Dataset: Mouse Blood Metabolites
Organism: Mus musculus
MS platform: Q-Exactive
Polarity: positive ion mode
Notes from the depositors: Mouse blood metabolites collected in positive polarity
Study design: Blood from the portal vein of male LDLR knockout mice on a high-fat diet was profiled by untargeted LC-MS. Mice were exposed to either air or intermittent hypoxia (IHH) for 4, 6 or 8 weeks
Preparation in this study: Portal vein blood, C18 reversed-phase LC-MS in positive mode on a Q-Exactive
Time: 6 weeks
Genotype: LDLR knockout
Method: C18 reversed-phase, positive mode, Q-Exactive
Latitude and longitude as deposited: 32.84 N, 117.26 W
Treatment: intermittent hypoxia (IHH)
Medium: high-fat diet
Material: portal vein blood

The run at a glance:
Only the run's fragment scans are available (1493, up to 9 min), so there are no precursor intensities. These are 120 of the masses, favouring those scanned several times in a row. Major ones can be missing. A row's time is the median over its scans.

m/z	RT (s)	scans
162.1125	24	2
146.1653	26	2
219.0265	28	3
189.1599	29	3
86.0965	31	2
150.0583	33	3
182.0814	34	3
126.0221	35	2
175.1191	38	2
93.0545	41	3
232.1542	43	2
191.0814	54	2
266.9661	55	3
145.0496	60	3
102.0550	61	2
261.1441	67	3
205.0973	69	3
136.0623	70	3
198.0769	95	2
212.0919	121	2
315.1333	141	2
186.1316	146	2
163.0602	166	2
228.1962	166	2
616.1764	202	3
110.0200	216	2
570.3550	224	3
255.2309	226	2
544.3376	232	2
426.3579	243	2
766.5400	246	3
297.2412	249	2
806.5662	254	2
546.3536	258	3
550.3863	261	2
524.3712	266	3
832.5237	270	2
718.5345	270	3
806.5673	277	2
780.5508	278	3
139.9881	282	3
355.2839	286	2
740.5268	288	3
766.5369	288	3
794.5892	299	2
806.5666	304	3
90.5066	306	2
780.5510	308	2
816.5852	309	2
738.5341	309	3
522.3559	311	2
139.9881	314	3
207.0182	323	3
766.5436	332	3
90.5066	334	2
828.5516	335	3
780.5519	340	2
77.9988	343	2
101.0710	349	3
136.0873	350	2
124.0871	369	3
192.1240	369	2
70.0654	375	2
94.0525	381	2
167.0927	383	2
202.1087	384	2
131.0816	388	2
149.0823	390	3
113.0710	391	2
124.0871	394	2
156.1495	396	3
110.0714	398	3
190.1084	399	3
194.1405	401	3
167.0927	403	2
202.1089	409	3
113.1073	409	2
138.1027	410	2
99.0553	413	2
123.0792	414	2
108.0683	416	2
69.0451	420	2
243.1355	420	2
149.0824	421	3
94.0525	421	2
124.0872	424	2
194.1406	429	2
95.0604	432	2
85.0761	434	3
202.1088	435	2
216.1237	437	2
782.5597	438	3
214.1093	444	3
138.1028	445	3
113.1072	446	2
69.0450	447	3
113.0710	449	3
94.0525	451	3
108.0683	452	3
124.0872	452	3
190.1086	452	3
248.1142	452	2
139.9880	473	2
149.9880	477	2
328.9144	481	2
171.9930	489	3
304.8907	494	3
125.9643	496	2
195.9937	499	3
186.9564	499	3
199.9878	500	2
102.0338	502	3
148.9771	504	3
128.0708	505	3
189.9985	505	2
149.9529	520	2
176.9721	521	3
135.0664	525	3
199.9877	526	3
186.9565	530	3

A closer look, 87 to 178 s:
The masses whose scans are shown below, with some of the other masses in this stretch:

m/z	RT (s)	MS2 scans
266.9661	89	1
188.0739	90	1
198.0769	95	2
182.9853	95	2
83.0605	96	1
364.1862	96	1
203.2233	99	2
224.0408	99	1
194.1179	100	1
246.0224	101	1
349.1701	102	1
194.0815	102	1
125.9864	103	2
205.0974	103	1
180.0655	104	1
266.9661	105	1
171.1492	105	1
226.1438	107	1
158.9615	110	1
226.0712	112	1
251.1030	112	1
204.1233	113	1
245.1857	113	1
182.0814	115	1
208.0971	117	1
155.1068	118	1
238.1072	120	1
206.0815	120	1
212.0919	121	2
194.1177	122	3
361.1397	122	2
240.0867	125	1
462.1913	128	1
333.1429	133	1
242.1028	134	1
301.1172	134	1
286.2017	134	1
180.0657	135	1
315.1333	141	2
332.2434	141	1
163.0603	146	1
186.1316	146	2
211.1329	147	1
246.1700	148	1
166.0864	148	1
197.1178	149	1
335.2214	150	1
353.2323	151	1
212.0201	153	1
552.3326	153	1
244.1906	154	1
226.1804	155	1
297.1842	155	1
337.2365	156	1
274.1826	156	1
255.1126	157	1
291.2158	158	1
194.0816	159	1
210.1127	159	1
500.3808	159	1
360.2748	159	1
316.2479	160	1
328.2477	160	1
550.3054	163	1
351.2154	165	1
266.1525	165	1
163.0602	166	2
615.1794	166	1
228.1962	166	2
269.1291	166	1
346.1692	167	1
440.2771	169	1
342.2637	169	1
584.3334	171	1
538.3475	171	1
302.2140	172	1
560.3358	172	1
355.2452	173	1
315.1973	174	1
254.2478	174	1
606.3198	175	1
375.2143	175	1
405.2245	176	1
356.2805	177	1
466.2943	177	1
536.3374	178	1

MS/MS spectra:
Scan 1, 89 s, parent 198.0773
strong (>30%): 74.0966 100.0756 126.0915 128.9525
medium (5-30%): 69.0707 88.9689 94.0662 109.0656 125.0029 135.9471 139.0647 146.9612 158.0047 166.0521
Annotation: Best ion formula, uncertain: C9H12NO4+.

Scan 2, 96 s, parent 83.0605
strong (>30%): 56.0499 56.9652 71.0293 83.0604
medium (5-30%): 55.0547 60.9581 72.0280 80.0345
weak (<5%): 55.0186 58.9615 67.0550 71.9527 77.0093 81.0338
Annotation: Mass differences fit HCN to 56.0499. Small ions: 56.0499 C3H6N+, 55.0547 C4H7+.

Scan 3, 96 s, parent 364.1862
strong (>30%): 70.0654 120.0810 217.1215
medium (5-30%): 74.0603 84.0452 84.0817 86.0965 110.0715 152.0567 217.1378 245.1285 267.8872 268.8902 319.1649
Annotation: Best ion formula, uncertain: C15H30N3O5S+.
Peaks:
70.0654 C4H8N+
74.0603 C3H8NO+
84.0452 C4H6NO+
84.0817 C5H10N+
86.0965 C5H12N+
110.0715 C5H8N3+
120.0810 C8H10N+
152.0567 C4H10NO5+
217.1215 C14H17O2+
217.1378 C10H21N2OS+ (loss of C5H9NO4)
245.1285 C14H17N2O2+

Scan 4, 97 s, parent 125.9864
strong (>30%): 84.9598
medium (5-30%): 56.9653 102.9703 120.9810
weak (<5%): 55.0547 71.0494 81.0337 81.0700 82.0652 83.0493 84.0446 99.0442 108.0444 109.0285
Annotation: Likely calcium adduct ion: CaC3H4NO2+.

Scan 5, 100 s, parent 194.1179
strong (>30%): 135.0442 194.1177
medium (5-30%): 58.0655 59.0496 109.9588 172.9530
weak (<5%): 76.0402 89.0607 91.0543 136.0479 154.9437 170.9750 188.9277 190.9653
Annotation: Likely formula C11H15NO2 ([M+H]+, ion C11H16NO2+).
Peaks:
58.0655 C3H8N+ (loss of C8H8O2)
59.0496 C3H7O+ (loss of C8H9NO)
76.0402 C2H6NO2+ (loss of C9H10)
91.0543 C7H7+ (loss of C4H9NO2)
135.0442 C8H7O2+ (loss of C3H9N)
194.1177 precursor

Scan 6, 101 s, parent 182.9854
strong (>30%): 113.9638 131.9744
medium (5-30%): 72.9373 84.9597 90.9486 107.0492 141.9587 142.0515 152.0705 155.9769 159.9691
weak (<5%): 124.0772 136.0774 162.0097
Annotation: Reads as inorganic or metal-containing ion.

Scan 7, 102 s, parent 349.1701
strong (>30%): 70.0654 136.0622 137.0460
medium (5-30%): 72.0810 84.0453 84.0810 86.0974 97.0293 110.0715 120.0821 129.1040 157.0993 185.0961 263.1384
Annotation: Small ions: 120.0821 C8H10N+, 97.0293 C5H5O2+, 86.0974 C5H12N+, 84.0810 C5H10N+, 84.0453 C4H6NO+, 72.0810 C4H10N+, 70.0654 C4H8N+.

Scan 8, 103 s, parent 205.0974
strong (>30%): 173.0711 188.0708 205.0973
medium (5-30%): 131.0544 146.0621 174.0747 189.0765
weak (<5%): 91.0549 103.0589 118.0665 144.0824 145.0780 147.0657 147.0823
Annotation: The ion is C11H13N2O2+. This scan alone may not settle the call.
Peaks:
173.0711 C10H9N2O+ (loss of CH4O)
188.0708 C11H10NO2+ (loss of NH3)
205.0973 precursor

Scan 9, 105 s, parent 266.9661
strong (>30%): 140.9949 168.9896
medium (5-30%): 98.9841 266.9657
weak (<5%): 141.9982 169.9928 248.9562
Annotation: [M+H]+ of C3H8O10P2, probably 2,3-Bisphosphoglyceric acid, O=C(O)C(COP(=O)(O)O)OP(=O)(O)O.
Peaks:
98.9841 H4O4P+ (loss of C3H5O6P)
140.9949 C2H6O5P+ (loss of CH3O5P)
168.9896 C3H6O6P+ (loss of H3PO4)
248.9562 C3H7O9P2+ (loss of H2O)
266.9657 precursor
Candidates for C3H8O10P2 [M+H]+, with the chance of each:
77% 2,3-Bisphosphoglyceric acid, O=C(O)C(COP(=O)(O)O)OP(=O)(O)O
9% 1,3-Bisphosphoglyceric acid, O=C(OP(=O)(O)O)C(O)COP(=O)(O)O
3% (1,2-dihydroxy-3-oxo-3-phosphonooxypropyl)phosphonic acid, O=C(OP(=O)(O)O)C(O)C(O)P(=O)(O)O
11% something else

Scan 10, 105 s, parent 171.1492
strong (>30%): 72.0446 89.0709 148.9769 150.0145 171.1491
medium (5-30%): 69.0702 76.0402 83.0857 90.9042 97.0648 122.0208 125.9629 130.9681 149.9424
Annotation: Tentatively 3-Cyclohexyl-1,1-dimethylurea, CN(C)C(=O)NC1CCCCC1 (C9H18N2O, [M+H]+).
Peaks:
69.0702 C5H9+ (loss of C4H10N2O)
72.0446 C3H6NO+ (loss of C6H13N)
83.0857 C6H11+ (loss of C3H8N2O)
89.0709 C3H9N2O+ (loss of C6H10)
97.0648 C6H9O+ (loss of C3H10N2)
171.1491 precursor
Candidates for C9H18N2O [M+H]+, with the chance of each:
60% 3-Cyclohexyl-1,1-dimethylurea, CN(C)C(=O)NC1CCCCC1
40% something else

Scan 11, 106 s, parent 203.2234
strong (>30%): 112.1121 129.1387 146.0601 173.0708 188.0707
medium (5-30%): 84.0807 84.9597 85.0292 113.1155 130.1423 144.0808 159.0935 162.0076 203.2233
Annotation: Spermine, NCCCNCCCCNCCCN; C10H26N4, [M+H]+. No standard was run. Some main peaks are unassigned, so the spectrum may be mixed.

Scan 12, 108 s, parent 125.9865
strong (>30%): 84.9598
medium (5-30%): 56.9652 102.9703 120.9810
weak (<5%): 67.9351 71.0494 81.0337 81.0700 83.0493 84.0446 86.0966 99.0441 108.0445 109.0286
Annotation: Likely calcium adduct ion: CaC3H4NO2+.

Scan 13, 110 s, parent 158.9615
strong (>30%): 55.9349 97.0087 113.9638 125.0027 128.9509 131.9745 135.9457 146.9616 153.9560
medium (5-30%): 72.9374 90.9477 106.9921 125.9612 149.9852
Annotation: Reads as salt cluster ion.

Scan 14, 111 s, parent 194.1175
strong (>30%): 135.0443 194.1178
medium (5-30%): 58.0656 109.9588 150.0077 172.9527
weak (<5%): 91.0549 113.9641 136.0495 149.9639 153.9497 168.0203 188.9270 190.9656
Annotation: Best ion formula, uncertain: C11H16NO2+.
Peaks:
58.0656 C3H8N+ (loss of C8H8O2)
91.0549 C7H7+ (loss of C4H9NO2)
135.0443 C8H7O2+ (loss of C3H9N)
194.1178 precursor
Candidates for C11H16NO2 [M]+, with the chance of each:
26% (4-carboxyphenyl)methyl-trimethylazanium, C[N+](C)(C)Cc1ccc(C(=O)O)cc1
3% (3-carboxyphenyl)methyl-trimethylazanium, C[N+](C)(C)Cc1cccc(C(=O)O)c1
71% something else

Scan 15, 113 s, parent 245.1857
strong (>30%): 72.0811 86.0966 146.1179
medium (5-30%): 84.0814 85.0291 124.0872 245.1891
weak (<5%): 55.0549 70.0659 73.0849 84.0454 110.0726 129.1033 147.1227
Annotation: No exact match. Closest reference: Valylproline, CC(C)C(N)C(=O)N1CCCC1C(=O)O ([M+H]+ 215.1390), shifted by +30.0470 (+C2H6). That gives C12H24N2O3 ([M+H]+). The link is tentative.
Peaks:
55.0549 C4H7+ (loss of C8H18N2O3)
70.0659 C4H8N+ (loss of C8H17NO3)
72.0811 C4H10N+ (loss of C8H15NO3)
84.0454 C4H6NO+ (loss of C8H19NO2)
84.0814 C5H10N+ (loss of C7H15NO3)
86.0966 C5H12N+ (loss of C7H13NO3)
129.1033 C6H13N2O+ (loss of C6H12O2)
146.1179 C7H16NO2+ (loss of C5H9NO)

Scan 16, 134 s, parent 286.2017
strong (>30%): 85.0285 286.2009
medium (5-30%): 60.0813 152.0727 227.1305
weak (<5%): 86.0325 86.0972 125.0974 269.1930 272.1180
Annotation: The ion is C15H28NO4+. Likely class: Fatty Acyls.
Peaks:
60.0813 C3H10N+
85.0285 C4H5O2+
125.0974 C8H13O+ (loss of C7H15NO3)
286.2009 precursor

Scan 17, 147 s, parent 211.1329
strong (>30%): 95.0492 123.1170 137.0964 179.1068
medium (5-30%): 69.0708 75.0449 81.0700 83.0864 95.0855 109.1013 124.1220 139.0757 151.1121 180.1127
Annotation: The ion is C12H19O3+.
Peaks:
69.0708 C5H9+ (loss of C7H10O3)
75.0449 C3H7O2+ (loss of C9H12O)
81.0700 C6H9+ (loss of C6H10O3)
83.0864 C6H11+ (loss of C6H8O3)
95.0492 C6H7O+ (loss of C6H12O2)
95.0855 C7H11+ (loss of C5H8O3)
109.1013 C8H13+ (loss of C4H6O3)
123.1170 C9H15+ (loss of C3H4O3)
137.0964 C9H13O+ (loss of C3H6O2)
139.0757 C8H11O2+ (loss of C4H8O)
151.1121 C10H15O+ (loss of C2H4O2)
179.1068 C11H15O2+ (loss of CH4O)

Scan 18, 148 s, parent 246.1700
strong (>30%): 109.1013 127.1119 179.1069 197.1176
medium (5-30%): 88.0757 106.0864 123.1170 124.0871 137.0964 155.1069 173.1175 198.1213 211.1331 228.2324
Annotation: Likely formula C12H20O4 ([M+NH4]+, ion C12H24NO4+).
Peaks:
109.1013 C8H13+ (loss of C4H11NO4)
123.1170 C9H15+ (loss of C3H9NO4)
127.1119 C8H15O+ (loss of C4H9NO3)
137.0964 C9H13O+
155.1069 C9H15O2+ (loss of C3H9NO2)
173.1175 C9H17O3+ (loss of C3H7NO)
179.1069 C11H15O2+
197.1176 C11H17O3+
211.1331 C12H19O3+ (loss of H2O + NH3)

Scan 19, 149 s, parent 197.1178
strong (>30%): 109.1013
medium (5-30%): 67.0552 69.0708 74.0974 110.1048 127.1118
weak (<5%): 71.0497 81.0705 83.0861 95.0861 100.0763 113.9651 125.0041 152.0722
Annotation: The ion is C11H17O3+.
Peaks:
67.0552 C5H7+ (loss of C6H10O3)
69.0708 C5H9+ (loss of C6H8O3)
81.0705 C6H9+ (loss of C5H8O3)
109.1013 C8H13+ (loss of C3H4O3)
127.1118 C8H15O+ (loss of C3H2O2)

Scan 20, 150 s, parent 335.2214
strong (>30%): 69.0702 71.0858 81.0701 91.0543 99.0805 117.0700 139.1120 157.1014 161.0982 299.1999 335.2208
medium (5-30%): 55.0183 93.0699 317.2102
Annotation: The ion is C20H31O4+.
Peaks:
55.0183 C3H3O+
69.0702 C5H9+
71.0858 C5H11+
81.0701 C6H9+
91.0543 C7H7+
93.0699 C7H9+
99.0805 C6H11O+
117.0700 C9H9+
139.1120 C9H15O+ (loss of C11H16O3)
157.1014 C12H13+ (loss of C8H18O4)
299.1999 C20H27O2+ (loss of 2 H2O)
317.2102 C20H29O3+ (loss of H2O)
335.2208 precursor

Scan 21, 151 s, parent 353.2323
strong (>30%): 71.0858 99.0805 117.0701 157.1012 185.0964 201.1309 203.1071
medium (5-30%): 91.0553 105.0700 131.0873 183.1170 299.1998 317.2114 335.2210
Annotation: Likely formula C20H32O5 ([M+H]+, ion C20H33O5+).
Peaks:
71.0858 C5H11+
91.0553 C7H7+
99.0805 C6H11O+
105.0700 C8H9+
117.0701 C9H9+
157.1012 C12H13+
183.1170 C14H15+
185.0964 C13H13O+
299.1998 C20H27O2+ (loss of 3 H2O)
317.2114 C20H29O3+ (loss of 2 H2O)
335.2210 C20H31O4+ (loss of H2O)

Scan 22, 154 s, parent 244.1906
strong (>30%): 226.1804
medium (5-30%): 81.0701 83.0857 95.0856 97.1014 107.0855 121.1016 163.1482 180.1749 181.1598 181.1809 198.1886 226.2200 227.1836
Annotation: Likely formula C13H25NO3 ([M+H]+, ion C13H26NO3+).
Peaks:
81.0701 C6H9+ (loss of C7H17NO3)
83.0857 C6H11+ (loss of C7H15NO3)
95.0856 C7H11+ (loss of C6H15NO3)
97.1014 C7H13+ (loss of C6H13NO3)
107.0855 C8H11+
121.1016 C9H13+
163.1482 C12H19+
180.1749 C12H22N+ (loss of CH2O2 + H2O)
181.1598 C12H21O+ (loss of CH5NO2)
226.1804 C13H24NO2+ (loss of H2O)
Candidates for C13H25NO3 [M+H]+, with the chance of each:
21% 13-amino-13-oxotridecanoic acid, NC(=O)CCCCCCCCCCCC(=O)O (in silico)
79% something else

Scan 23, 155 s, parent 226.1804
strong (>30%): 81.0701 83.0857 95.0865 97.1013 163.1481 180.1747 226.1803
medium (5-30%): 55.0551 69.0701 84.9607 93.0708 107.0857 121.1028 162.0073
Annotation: Appears at about the same time as scan 22, and the two masses fit one molecule, C13H25NO3, as [M+H]+ there and [M+H-H2O]+ here. That would make the ion C13H24NO2+.
Peaks:
55.0551 C4H7+ (loss of C9H17NO2)
69.0701 C5H9+ (loss of C8H15NO2)
81.0701 C6H9+ (loss of C7H15NO2)
83.0857 C6H11+ (loss of C7H13NO2)
93.0708 C7H9+ (loss of C6H15NO2)
95.0865 C7H11+ (loss of C6H13NO2)
97.1013 C7H13+ (loss of C6H11NO2)
107.0857 C8H11+ (loss of C5H13NO2)
163.1481 C12H19+ (loss of CH5NO2)
180.1747 C12H22N+ (loss of CH2O2)
226.1803 precursor

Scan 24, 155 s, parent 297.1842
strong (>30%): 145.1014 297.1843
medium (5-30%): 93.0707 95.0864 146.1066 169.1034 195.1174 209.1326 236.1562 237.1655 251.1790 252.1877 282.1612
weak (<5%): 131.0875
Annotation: The ion is C20H25O2+. Likely class: Prenol lipids.
Peaks:
93.0707 C7H9+
95.0864 C7H11+
145.1014 C11H13+ (loss of C9H12O2)
195.1174 C15H15+ (loss of C5H10O2)
209.1326 C16H17+ (loss of C4H8O2)
237.1655 C18H21+ (loss of C2H4O2)
251.1790 C19H23+ (loss of CH2O2)
297.1843 precursor

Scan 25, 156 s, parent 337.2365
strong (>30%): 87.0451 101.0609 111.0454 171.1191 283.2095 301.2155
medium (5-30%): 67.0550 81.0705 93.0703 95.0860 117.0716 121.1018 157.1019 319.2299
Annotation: The ion is C20H33O4+.
Peaks:
67.0550 C5H7+
81.0705 C6H9+
87.0451 C4H7O2+
93.0703 C7H9+
95.0860 C7H11+
101.0609 C5H9O2+
111.0454 C6H7O2+
121.1018 C9H13+
157.1019 C12H13+
301.2155 C20H29O2+ (loss of 2 H2O)
Candidates for C20H34O5 [M+H-H2O]+, with the chance of each:
11% 6-beta-Prostaglandin I1, CCCCCC(O)C=CC1C(O)CC2OC(CCCCC(=O)O)CC21
11% CCCCCC(O)C=CC1CCC(O)C1CC(=O)CCCCC(=O)O (in silico)
6% CCCCCCC=CC1C(O)CC(O)C1CC(=O)CCCCC(=O)O
72% something else

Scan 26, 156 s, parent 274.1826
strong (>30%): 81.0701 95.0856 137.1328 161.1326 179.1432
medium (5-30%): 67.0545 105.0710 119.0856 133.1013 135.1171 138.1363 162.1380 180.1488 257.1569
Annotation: The ion is C14H28NO2S+.
Peaks:
67.0545 C5H7+
81.0701 C6H9+ (loss of C8H19NO2S)
95.0856 C7H11+ (loss of C7H17NO2S)
105.0710 C8H9+
119.0856 C9H11+
133.1013 C10H13+
135.1171 C10H15+
137.1328 C10H17+ (loss of C4H11NO2S)
161.1326 C12H17+
179.1432 C12H19O+
257.1569 C14H25O2S+ (loss of NH3)

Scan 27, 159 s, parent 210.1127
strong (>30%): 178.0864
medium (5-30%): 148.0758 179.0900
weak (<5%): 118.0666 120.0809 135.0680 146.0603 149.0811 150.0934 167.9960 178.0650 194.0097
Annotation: Likely formula C11H15NO3 ([M+H]+, ion C11H16NO3+).
Peaks:
146.0603 C9H8NO+
148.0758 C9H10NO+ (loss of C2H6O2)
178.0864 C10H12NO2+ (loss of CH4O)

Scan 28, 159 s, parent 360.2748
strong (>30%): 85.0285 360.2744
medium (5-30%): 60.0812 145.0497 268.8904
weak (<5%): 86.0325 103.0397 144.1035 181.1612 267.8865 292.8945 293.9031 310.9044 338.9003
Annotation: [M+H]+ of CAR 12:0;O, C19H37NO5 (rule-based lipid annotation).
Peaks:
60.0812 C3H10N+
85.0285 C4H5O2+
145.0497 C6H9O4+
360.2744 precursor

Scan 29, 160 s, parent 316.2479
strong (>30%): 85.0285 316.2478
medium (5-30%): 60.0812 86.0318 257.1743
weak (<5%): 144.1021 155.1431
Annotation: C17H33NO4, seen as [M+H]+: CAR 10:0. The spectrum gives chain length, not branching or attachment site.
Peaks:
60.0812 C3H10N+
85.0285 C4H5O2+
144.1021 C7H14NO2+ (loss of C10H20O2)
155.1431 C10H19O+ (loss of C7H15NO3)
257.1743 C14H25O4+ (loss of C3H9N)
316.2478 precursor

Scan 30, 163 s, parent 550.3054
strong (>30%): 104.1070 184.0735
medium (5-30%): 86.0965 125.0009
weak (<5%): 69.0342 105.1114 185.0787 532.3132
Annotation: Small ions: 104.1070 C5H14NO+, 86.0965 C5H12N+.

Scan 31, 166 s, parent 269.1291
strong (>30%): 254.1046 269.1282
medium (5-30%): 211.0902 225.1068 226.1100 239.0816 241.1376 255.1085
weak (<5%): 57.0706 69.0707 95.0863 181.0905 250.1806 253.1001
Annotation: Likely formula C16H16N2O2 ([M+H]+, ion C16H17N2O2+).
Peaks:
239.0816 C14H11N2O2+ (loss of C2H6)
269.1282 precursor
Candidates for C16H16N2O2 [M+H]+, with the chance of each:
17% C=C1C=C(C)c2cc3c(C)cc(O)nc3c(O)c2N1C
8% CC1=CC(C)N2C(=O)C3=C4C(C)=CC(C)N4C(=O)C3=C12
8% CC1=C(C)CC2=C(C1)C(=O)c1nc(C)c(C)nc1C2=O
3% CC1(C)C(=O)Nc2cc3c4c([nH]c3cc21)C(=O)CCC4 (in silico)
64% something else

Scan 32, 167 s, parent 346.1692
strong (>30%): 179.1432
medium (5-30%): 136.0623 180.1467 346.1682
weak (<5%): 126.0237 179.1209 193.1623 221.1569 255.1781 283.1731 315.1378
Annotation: The ion is C16H28NO5S+.
Peaks:
179.1432 C12H19O+ (loss of C4H9NO4S)
346.1682 precursor

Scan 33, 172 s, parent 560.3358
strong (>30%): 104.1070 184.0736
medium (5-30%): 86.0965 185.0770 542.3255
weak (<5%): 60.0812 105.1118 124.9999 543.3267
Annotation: The ion is C26H52NNaO8P+. Likely class: Glycerophospholipids. Another ion of the same compound would help confirm this.
Peaks:
86.0965 C5H12N+
104.1070 C5H14NO+
542.3255 C26H50NNaO7P+ (loss of H2O)

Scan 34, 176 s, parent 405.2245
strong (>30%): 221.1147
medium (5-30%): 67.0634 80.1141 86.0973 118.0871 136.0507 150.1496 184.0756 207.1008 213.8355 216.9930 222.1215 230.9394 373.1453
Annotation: Best ion formula, uncertain: C21H34NaO6+.
Peaks:
221.1147 C11H18NaO3+ (loss of C10H16O3)

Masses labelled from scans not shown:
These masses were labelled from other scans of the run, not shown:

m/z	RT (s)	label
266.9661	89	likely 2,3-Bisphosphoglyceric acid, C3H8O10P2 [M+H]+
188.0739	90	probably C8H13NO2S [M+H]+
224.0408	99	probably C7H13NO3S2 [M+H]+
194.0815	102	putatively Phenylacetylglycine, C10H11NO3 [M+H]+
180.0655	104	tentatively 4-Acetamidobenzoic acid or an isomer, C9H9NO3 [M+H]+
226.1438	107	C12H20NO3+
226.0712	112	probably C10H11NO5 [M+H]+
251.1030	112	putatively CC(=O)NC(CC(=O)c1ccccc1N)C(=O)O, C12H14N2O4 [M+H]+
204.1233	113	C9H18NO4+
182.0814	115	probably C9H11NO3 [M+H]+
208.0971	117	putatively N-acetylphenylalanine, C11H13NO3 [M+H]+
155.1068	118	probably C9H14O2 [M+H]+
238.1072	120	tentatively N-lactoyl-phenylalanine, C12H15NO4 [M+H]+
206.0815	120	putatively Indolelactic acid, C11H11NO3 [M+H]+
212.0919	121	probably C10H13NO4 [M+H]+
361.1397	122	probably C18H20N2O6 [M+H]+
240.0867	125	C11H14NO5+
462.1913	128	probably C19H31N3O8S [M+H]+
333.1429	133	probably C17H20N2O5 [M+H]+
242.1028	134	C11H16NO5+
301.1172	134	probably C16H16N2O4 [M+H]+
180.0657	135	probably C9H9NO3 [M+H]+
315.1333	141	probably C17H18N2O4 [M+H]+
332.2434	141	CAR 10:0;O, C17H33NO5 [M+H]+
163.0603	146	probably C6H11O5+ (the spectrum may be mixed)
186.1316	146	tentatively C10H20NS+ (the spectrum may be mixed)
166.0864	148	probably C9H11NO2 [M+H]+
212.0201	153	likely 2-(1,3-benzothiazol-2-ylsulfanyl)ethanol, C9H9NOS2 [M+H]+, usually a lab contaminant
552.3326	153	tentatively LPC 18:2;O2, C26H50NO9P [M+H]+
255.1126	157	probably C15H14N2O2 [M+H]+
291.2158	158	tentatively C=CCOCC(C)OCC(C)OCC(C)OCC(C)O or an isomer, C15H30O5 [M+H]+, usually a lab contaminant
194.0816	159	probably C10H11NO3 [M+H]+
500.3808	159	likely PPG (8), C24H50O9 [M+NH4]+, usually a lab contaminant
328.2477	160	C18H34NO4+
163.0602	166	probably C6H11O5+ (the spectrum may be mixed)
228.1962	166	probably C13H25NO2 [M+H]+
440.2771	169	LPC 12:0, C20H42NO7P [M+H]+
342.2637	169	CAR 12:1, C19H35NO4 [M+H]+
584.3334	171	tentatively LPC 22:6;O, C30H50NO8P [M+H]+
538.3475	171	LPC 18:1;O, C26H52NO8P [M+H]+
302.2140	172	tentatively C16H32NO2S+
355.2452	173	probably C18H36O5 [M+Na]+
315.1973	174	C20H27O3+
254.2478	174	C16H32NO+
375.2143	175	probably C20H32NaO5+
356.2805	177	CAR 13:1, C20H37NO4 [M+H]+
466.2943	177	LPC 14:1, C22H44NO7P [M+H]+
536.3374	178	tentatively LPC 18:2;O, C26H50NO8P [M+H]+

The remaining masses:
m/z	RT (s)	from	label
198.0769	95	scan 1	tentatively C9H12NO4+
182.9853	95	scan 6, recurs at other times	probably an inorganic or metal-containing ion (perhaps background, or a peak's tail)
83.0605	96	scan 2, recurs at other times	unlabelled (perhaps background, or a peak's tail)
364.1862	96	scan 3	tentatively C15H30N3O5S+
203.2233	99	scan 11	likely Spermine, C10H26N4 [M+H]+ (the spectrum may be mixed)
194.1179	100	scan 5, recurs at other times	probably C11H15NO2 [M+H]+ (perhaps background, or a peak's tail)
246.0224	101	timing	probably [M+Na]+ of the molecule that gives 224.0408 (C7H13NO3S2)
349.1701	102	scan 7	unlabelled
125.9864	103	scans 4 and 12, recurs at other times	probably a calcium adduct ion (perhaps background, or a peak's tail)
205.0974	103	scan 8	probably C11H13N2O2+
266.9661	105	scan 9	likely 2,3-Bisphosphoglyceric acid, C3H8O10P2 [M+H]+
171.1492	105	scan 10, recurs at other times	tentatively 3-Cyclohexyl-1,1-dimethylurea, C9H18N2O [M+H]+ (perhaps background, or a peak's tail)
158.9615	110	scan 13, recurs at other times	probably a salt cluster ion (perhaps background, or a peak's tail)
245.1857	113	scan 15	probably C12H24N2O3 [M+H]+
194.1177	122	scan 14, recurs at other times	tentatively C11H16NO2+ (perhaps background, or a peak's tail)
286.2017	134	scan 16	C15H28NO4+
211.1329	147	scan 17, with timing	probably [M+H-H2O]+ of the molecule that gives 246.1700 (C12H20O4)
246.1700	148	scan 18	probably C12H20O4 [M+NH4]+
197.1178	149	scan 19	C11H17O3+
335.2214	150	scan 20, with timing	probably [M+H-H2O]+ of the molecule that gives 353.2323 (C20H32O5)
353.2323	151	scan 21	probably C20H32O5 [M+H]+
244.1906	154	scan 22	probably C13H25NO3 [M+H]+
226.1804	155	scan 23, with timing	probably [M+H-H2O]+ of the molecule that gives 244.1906 (C13H25NO3)
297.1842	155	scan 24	C20H25O2+
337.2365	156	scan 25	C20H33O4+
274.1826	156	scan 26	C14H28NO2S+
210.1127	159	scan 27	probably C11H15NO3 [M+H]+
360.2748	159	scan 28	CAR 12:0;O, C19H37NO5 [M+H]+
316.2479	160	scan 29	putatively CAR 10:0, C17H33NO4 [M+H]+
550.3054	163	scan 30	unlabelled
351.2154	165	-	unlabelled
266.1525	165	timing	probably [M+K]+ of the molecule that gives 228.1962 (C13H25NO2)
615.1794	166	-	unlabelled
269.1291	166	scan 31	probably C16H16N2O2 [M+H]+
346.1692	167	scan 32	C16H28NO5S+
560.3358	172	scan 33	probably C26H52NNaO8P+
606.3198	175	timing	probably [M+Na]+ of the molecule that gives 584.3334 (tentatively LPC 22:6;O)
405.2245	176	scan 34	tentatively C21H34NaO6+

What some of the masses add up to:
- At 99 s, 2 masses probably come from one molecule, C7H13NO3S2: 224.0408 [M+H]+ and 246.0224 [M+Na]+.
- At 148 s, 2 masses probably come from one molecule, C12H20O4: 246.1700 [M+NH4]+ and 211.1329 [M+H-H2O]+.
- At 151 s, 2 masses probably come from one molecule, C20H32O5: 353.2323 [M+H]+ and 335.2214 [M+H-H2O]+.
- At 154 s, 2 masses probably come from one molecule, C13H25NO3: 244.1906 [M+H]+ and 226.1804 [M+H-H2O]+.
- At 166 s, 2 masses probably come from one molecule, C13H25NO2: 228.1962 [M+H]+ and 266.1525 [M+K]+.
- At 171 s, 2 masses probably come from one molecule, tentatively LPC 22:6;O (C30H50NO8P): 584.3334 [M+H]+ and 606.3198 [M+Na]+.